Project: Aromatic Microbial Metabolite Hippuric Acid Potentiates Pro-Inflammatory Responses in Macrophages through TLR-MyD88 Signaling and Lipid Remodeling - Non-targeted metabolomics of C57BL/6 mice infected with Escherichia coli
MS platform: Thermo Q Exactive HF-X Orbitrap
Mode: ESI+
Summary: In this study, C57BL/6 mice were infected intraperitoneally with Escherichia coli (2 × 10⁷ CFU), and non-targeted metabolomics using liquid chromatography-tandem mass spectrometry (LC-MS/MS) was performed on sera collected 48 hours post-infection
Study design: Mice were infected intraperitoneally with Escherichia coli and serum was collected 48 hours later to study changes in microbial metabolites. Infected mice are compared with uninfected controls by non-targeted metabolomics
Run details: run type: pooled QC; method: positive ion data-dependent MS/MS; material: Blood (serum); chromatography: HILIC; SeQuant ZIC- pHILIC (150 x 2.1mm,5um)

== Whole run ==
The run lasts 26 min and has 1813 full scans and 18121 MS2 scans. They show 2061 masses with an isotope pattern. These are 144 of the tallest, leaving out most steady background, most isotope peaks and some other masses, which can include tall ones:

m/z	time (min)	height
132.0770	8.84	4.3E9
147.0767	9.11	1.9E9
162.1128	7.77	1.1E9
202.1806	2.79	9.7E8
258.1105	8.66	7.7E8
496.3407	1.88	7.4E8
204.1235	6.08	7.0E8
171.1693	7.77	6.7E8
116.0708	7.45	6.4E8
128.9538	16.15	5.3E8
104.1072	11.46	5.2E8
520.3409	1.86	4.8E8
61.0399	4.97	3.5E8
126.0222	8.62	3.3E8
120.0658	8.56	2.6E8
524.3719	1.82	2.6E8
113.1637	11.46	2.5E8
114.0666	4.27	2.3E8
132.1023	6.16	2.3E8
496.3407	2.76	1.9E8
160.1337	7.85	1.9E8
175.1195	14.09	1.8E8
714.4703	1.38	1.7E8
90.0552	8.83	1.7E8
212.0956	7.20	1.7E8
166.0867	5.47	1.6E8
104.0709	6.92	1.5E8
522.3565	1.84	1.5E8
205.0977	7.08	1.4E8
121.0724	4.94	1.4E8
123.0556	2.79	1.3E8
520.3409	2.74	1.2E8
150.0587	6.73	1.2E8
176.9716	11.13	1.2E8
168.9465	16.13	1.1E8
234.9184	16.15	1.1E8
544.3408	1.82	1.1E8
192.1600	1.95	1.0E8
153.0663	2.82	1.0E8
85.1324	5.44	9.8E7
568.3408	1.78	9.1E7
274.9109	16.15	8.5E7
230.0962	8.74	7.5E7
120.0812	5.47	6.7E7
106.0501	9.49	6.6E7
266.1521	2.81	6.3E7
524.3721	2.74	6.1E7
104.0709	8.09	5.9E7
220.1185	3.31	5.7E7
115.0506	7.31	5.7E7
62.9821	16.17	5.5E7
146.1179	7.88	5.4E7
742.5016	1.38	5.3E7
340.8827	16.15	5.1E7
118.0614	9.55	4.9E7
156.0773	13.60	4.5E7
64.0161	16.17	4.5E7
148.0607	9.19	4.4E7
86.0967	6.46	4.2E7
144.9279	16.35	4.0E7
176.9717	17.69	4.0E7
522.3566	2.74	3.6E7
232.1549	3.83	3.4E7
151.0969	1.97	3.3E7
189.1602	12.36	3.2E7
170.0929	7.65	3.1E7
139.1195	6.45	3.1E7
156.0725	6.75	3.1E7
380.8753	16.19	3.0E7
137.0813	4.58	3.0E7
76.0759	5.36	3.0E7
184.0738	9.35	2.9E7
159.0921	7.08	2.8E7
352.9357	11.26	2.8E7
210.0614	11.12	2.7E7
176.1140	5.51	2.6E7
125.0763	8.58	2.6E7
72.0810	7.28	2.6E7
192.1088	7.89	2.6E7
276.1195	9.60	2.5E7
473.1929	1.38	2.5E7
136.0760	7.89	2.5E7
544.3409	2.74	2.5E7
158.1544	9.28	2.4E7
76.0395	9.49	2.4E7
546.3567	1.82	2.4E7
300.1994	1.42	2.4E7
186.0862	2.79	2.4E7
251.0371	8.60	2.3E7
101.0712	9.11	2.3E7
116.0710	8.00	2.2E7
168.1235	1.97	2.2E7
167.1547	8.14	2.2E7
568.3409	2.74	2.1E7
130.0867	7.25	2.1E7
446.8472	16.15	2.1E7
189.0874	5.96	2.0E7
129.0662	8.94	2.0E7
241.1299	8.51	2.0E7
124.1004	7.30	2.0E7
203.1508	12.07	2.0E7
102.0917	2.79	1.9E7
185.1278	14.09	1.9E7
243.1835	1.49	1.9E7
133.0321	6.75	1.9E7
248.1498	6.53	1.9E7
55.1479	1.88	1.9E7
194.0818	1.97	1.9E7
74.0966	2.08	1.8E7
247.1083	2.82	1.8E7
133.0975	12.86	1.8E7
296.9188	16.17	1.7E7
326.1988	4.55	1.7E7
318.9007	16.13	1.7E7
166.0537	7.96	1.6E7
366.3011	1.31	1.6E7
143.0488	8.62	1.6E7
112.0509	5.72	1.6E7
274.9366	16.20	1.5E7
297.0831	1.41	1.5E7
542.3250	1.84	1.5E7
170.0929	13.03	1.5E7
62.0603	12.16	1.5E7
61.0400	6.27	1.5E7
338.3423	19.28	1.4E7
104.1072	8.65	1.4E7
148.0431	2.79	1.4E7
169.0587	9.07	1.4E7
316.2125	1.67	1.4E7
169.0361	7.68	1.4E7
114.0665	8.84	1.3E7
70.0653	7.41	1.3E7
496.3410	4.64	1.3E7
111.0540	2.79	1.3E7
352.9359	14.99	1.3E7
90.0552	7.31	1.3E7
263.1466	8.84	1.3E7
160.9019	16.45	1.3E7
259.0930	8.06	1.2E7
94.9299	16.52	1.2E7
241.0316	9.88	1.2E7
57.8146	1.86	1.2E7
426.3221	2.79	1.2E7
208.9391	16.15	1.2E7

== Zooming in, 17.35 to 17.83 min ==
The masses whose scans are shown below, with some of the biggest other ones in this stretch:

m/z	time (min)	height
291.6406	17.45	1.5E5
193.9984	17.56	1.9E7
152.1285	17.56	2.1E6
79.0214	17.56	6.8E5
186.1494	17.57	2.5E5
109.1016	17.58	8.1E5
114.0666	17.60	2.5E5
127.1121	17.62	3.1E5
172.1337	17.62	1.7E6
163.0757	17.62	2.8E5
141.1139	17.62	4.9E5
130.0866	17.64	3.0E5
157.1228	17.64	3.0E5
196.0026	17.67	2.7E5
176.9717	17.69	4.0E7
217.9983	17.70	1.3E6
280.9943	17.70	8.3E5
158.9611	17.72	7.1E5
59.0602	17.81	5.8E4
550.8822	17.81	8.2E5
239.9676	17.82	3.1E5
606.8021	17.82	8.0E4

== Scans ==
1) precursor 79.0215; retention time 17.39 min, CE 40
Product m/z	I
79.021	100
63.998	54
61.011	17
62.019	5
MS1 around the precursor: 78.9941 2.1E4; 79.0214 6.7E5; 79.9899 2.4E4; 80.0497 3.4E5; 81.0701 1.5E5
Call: [M+H]+ of C2H6OS; probably Dimethyl sulfoxide, C[S+](C)[O-] or a near isomer.
Possible structures for C2H6OS [M+H]+ (probability): Dimethyl sulfoxide, C[S+](C)[O-] 45% | none of these 55%
Peak assignments: 61.011 = C2H5S+ loss of H2O | 79.021 = precursor

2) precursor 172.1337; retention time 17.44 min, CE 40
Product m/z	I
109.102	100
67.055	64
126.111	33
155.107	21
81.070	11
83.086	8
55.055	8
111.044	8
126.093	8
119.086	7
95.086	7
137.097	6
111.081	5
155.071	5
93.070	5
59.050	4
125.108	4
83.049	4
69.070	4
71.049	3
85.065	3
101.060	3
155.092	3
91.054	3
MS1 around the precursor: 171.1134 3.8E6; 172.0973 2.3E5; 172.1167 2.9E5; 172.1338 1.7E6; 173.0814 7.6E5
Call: The ion is C9H18NO2+.
Peak assignments: 55.055 = C4H7+ | 59.050 = C3H7O+ | 67.055 = C5H7+ | 81.070 = C6H9+ loss of C3H9NO2 | 83.086 = C6H11+ loss of C3H7NO2 | 93.070 = C7H9+ | 95.086 = C7H11+ loss of C2H7NO2 | 109.102 = C8H13+ loss of CH5NO2 | 111.081 = C7H11O+ loss of C2H7NO | 119.086 = C9H11+ loss of 2 H2O + NH3 | 137.097 = C9H13O+ loss of H2O + NH3 | 155.107 = C9H15O2+ loss of NH3

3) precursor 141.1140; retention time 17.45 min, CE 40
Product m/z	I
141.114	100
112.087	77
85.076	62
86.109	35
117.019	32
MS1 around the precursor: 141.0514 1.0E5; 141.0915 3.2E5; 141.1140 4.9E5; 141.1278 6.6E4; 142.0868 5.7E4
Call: Tentatively Methenamine, C1N2CN3CN1CN(C2)C3 or a related isomer (C6H12N4, [M+H]+). The spectrum may be mixed.
Possible structures for C6H12N4 [M+H]+ (probability): Methenamine, C1N2CN3CN1CN(C2)C3 48% | 1,3,5,7-tetrazatricyclo[5.1.1.13,5]decane, C1N2CN1CN1CN(C1)C2 31% | none of these 21%
Peak assignments: 85.076 = C4H9N2+ loss of C2H4N2 | 112.087 = C5H10N3+ loss of CH3N | 141.114 = precursor

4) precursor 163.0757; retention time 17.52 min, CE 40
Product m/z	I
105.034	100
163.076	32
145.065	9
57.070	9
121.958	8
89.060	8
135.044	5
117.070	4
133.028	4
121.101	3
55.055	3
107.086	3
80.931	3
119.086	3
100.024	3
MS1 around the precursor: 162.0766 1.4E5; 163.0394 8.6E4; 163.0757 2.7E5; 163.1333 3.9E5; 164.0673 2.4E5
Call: Likely formula C10H10O2 ([M+H]+, ion C10H11O2+). Likely class: Benzene and substituted derivatives.
Possible structures for C10H10O2 [M+H]+ (probability): Allyl benzoate, C=CCOC(=O)c1ccccc1 48% | Benzoylacetone, CC(=O)CC(=O)c1ccccc1 21% | none of these 31%
Peak assignments: 105.034 = C7H5O+ loss of C3H6O | 117.070 = C9H9+ loss of CH2O2 | 133.028 = C8H5O2+ loss of C2H6 | 135.044 = C8H7O2+ loss of C2H4 | 145.065 = C10H9O+ loss of H2O | 163.076 = precursor

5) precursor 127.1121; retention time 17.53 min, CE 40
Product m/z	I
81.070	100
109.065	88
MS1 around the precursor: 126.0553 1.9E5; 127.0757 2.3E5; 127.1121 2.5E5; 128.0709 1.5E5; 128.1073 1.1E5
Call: The ion is C8H15O+.
Peak assignments: 81.070 = C6H9+ loss of C2H6O

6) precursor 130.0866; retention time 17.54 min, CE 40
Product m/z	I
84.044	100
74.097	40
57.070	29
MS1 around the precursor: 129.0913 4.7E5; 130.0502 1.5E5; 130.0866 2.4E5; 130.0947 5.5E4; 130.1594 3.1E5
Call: Likely formula C6H11NO2 ([M+H]+, ion C6H12NO2+). The spectrum may be mixed.
Peak assignments: 57.070 = C4H9+ loss of C2H3NO2 | 74.097 = C4H12N+ loss of C2O2 | 84.044 = C4H6NO+ loss of C2H6O

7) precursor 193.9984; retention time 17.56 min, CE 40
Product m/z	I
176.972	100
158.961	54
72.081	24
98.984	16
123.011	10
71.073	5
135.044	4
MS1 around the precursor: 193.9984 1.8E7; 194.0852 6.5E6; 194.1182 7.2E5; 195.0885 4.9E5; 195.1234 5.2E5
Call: Likely Medronic acid, O=P(O)(O)CP(=O)(O)O (CH6O6P2, [M+NH4]+). Likely class: Organic phosphonic acids and derivatives.
Possible structures for CH6O6P2 [M+NH4]+ (probability): Medronic acid, O=P(O)(O)CP(=O)(O)O 80% | none of these 20%
Peak assignments: 158.961 = CH5O5P2+ loss of H2O + NH3 | 176.972 = CH7O6P2+ loss of NH3

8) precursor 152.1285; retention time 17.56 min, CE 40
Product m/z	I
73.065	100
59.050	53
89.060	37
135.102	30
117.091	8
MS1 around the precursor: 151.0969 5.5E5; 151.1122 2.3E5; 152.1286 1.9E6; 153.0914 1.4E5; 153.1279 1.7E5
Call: Likely formula C6H14O3 ([M+NH4]+, ion C6H18NO3+).
Possible structures for C6H14O3 [M+NH4]+ (probability): 2-(2-Ethoxyethoxy)ethanol, CCOCCOCCO 60% | none of these 40%
Peak assignments: 59.050 = C3H7O+ | 73.065 = C4H9O+ | 89.060 = C4H9O2+ | 117.091 = C6H13O2+ loss of H2O + NH3 | 135.102 = C6H15O3+ loss of NH3

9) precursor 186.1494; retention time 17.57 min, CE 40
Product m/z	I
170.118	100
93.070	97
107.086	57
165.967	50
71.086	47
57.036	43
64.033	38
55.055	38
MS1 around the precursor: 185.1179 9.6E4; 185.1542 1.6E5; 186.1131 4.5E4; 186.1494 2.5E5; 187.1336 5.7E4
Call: The ion is C10H20NO2+.
Peak assignments: 55.055 = C4H7+ | 71.086 = C5H11+ | 93.070 = C7H9+ | 107.086 = C8H11+ | 170.118 = C9H16NO2+ loss of CH4

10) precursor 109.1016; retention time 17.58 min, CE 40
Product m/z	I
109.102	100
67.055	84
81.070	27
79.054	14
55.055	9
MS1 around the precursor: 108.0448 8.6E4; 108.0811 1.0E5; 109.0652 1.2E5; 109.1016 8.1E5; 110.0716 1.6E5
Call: The ion is C8H13+.
Peak assignments: 55.055 = C4H7+ loss of C4H6 | 67.055 = C5H7+ loss of C3H6 | 79.054 = C6H7+ loss of C2H6 | 81.070 = C6H9+ loss of C2H4 | 109.102 = precursor

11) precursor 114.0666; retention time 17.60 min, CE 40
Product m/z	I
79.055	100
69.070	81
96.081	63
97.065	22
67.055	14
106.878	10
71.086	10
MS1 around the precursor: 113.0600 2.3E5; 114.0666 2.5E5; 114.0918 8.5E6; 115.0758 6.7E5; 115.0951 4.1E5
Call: Ion formula probably C4H8N3O+. The spectrum may be mixed.

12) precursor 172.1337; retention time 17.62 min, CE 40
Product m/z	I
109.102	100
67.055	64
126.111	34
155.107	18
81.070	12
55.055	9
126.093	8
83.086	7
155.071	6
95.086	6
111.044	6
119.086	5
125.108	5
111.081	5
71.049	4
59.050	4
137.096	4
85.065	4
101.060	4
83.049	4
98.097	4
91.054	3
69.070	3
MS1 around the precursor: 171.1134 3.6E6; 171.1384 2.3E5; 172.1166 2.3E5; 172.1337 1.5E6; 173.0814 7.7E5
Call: The ion is C9H18NO2+.
Peak assignments: 55.055 = C4H7+ | 59.050 = C3H7O+ | 67.055 = C5H7+ | 71.049 = C4H7O+ | 81.070 = C6H9+ loss of C3H9NO2 | 83.086 = C6H11+ loss of C3H7NO2 | 85.065 = C5H9O+ loss of C4H9NO | 95.086 = C7H11+ loss of C2H7NO2 | 109.102 = C8H13+ loss of CH5NO2 | 111.081 = C7H11O+ loss of C2H7NO | 119.086 = C9H11+ loss of 2 H2O + NH3 | 137.096 = C9H13O+ loss of H2O + NH3 | 155.107 = C9H15O2+ loss of NH3

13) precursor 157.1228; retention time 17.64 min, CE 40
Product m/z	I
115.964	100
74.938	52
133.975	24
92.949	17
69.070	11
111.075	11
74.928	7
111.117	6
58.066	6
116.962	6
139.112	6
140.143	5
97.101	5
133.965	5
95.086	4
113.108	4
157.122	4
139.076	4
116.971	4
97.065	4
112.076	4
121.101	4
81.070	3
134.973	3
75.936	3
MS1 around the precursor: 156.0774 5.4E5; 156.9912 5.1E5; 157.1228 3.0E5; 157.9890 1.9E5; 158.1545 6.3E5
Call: Low-mass fragments fit 139.112 C9H15O+, 111.117 C8H15+, 69.070 C5H9+. The spectrum may be mixed.

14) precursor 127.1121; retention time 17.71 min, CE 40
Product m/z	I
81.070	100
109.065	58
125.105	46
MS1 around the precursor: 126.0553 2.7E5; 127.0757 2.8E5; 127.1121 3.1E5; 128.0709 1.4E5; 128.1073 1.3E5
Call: The ion is C8H15O+. The spectrum may be mixed.

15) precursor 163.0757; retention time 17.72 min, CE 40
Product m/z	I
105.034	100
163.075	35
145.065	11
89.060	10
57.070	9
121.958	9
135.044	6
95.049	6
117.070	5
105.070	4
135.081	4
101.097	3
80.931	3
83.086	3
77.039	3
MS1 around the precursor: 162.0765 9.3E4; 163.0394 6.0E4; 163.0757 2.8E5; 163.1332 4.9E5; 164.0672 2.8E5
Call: Likely formula C10H10O2 ([M+H]+, ion C10H11O2+). Likely class: Organooxygen compounds.
Possible structures for C10H10O2 [M+H]+ (probability): Benzoylacetone, CC(=O)CC(=O)c1ccccc1 41% | Allyl benzoate, C=CCOC(=O)c1ccccc1 20% | cyclopropyl benzoate, O=C(OC1CC1)c1ccccc1 7% | none of these 32%
Peak assignments: 95.049 = C6H7O+ loss of C4H4O | 105.034 = C7H5O+ loss of C3H6O | 117.070 = C9H9+ loss of CH2O2 | 135.044 = C8H7O2+ loss of C2H4 | 145.065 = C10H9O+ loss of H2O | 163.075 = precursor

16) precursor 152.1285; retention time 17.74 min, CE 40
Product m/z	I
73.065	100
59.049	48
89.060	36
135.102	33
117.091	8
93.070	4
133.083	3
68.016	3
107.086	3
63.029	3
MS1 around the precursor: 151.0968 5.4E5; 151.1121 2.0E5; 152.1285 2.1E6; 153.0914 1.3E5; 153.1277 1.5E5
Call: Likely formula C6H14O3 ([M+NH4]+, ion C6H18NO3+). Likely class: Organooxygen compounds.
Possible structures for C6H14O3 [M+NH4]+ (probability): 2-(2-Ethoxyethoxy)ethanol, CCOCCOCCO 60% | none of these 40%
Peak assignments: 59.049 = C3H7O+ | 73.065 = C4H9O+ | 89.060 = C4H9O2+ | 117.091 = C6H13O2+ loss of H2O + NH3 | 135.102 = C6H15O3+ loss of NH3

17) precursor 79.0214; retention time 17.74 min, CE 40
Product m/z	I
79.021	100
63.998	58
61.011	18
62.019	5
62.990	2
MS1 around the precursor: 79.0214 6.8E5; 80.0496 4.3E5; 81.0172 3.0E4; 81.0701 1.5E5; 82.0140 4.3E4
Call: [M+H]+ of C2H6OS; probably Dimethyl sulfoxide, C[S+](C)[O-] or a near isomer.
Possible structures for C2H6OS [M+H]+ (probability): Dimethyl sulfoxide, C[S+](C)[O-] 45% | none of these 55%
Peak assignments: 61.011 = C2H5S+ loss of H2O | 79.021 = precursor

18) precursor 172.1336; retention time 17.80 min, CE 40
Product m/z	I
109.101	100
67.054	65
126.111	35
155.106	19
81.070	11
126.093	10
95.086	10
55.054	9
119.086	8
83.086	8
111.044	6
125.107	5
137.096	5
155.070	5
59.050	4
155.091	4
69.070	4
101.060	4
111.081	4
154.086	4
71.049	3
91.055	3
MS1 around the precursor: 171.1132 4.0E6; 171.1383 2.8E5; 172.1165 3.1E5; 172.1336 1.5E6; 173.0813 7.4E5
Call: The ion is C9H18NO2+.
Peak assignments: 55.054 = C4H7+ | 59.050 = C3H7O+ | 67.054 = C5H7+ | 81.070 = C6H9+ loss of C3H9NO2 | 83.086 = C6H11+ loss of C3H7NO2 | 95.086 = C7H11+ loss of C2H7NO2 | 109.101 = C8H13+ loss of CH5NO2 | 119.086 = C9H11+ loss of 2 H2O + NH3 | 137.096 = C9H13O+ loss of H2O + NH3 | 155.106 = C9H15O2+ loss of NH3

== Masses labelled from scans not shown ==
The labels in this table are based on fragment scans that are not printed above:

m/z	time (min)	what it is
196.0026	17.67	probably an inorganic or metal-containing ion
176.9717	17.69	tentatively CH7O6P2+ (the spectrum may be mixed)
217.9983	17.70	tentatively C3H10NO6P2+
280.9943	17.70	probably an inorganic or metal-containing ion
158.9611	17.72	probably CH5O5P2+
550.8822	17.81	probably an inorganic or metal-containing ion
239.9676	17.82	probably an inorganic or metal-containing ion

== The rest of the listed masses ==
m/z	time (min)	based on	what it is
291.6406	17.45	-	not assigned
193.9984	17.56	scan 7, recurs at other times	likely Medronic acid, CH6O6P2 [M+NH4]+ (perhaps background, or a peak's tail)
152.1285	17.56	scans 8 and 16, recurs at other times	probably C6H14O3 [M+NH4]+ (perhaps background, or a peak's tail)
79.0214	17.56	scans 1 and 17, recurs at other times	likely Dimethyl sulfoxide or an isomer, C2H6OS [M+H]+, usually a lab contaminant (perhaps background, or a peak's tail)
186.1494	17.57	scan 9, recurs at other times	C10H20NO2+ (perhaps background, or a peak's tail)
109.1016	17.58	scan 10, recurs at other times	C8H13+ (perhaps background, or a peak's tail)
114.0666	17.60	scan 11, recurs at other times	tentatively C4H8N3O+ (the spectrum may be mixed) (perhaps background, or a peak's tail)
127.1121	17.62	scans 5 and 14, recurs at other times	C8H15O+ (perhaps background, or a peak's tail)
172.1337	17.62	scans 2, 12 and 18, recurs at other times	C9H18NO2+ (perhaps background, or a peak's tail)
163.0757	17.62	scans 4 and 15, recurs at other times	probably C10H10O2 [M+H]+ (perhaps background, or a peak's tail)
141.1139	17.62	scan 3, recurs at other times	tentatively Methenamine or an isomer, C6H12N4 [M+H]+ (the spectrum may be mixed), usually a lab contaminant (perhaps background, or a peak's tail)
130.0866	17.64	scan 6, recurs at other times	probably C6H11NO2 [M+H]+ (the spectrum may be mixed) (perhaps background, or a peak's tail)
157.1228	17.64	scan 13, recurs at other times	not assigned (perhaps background, or a peak's tail)
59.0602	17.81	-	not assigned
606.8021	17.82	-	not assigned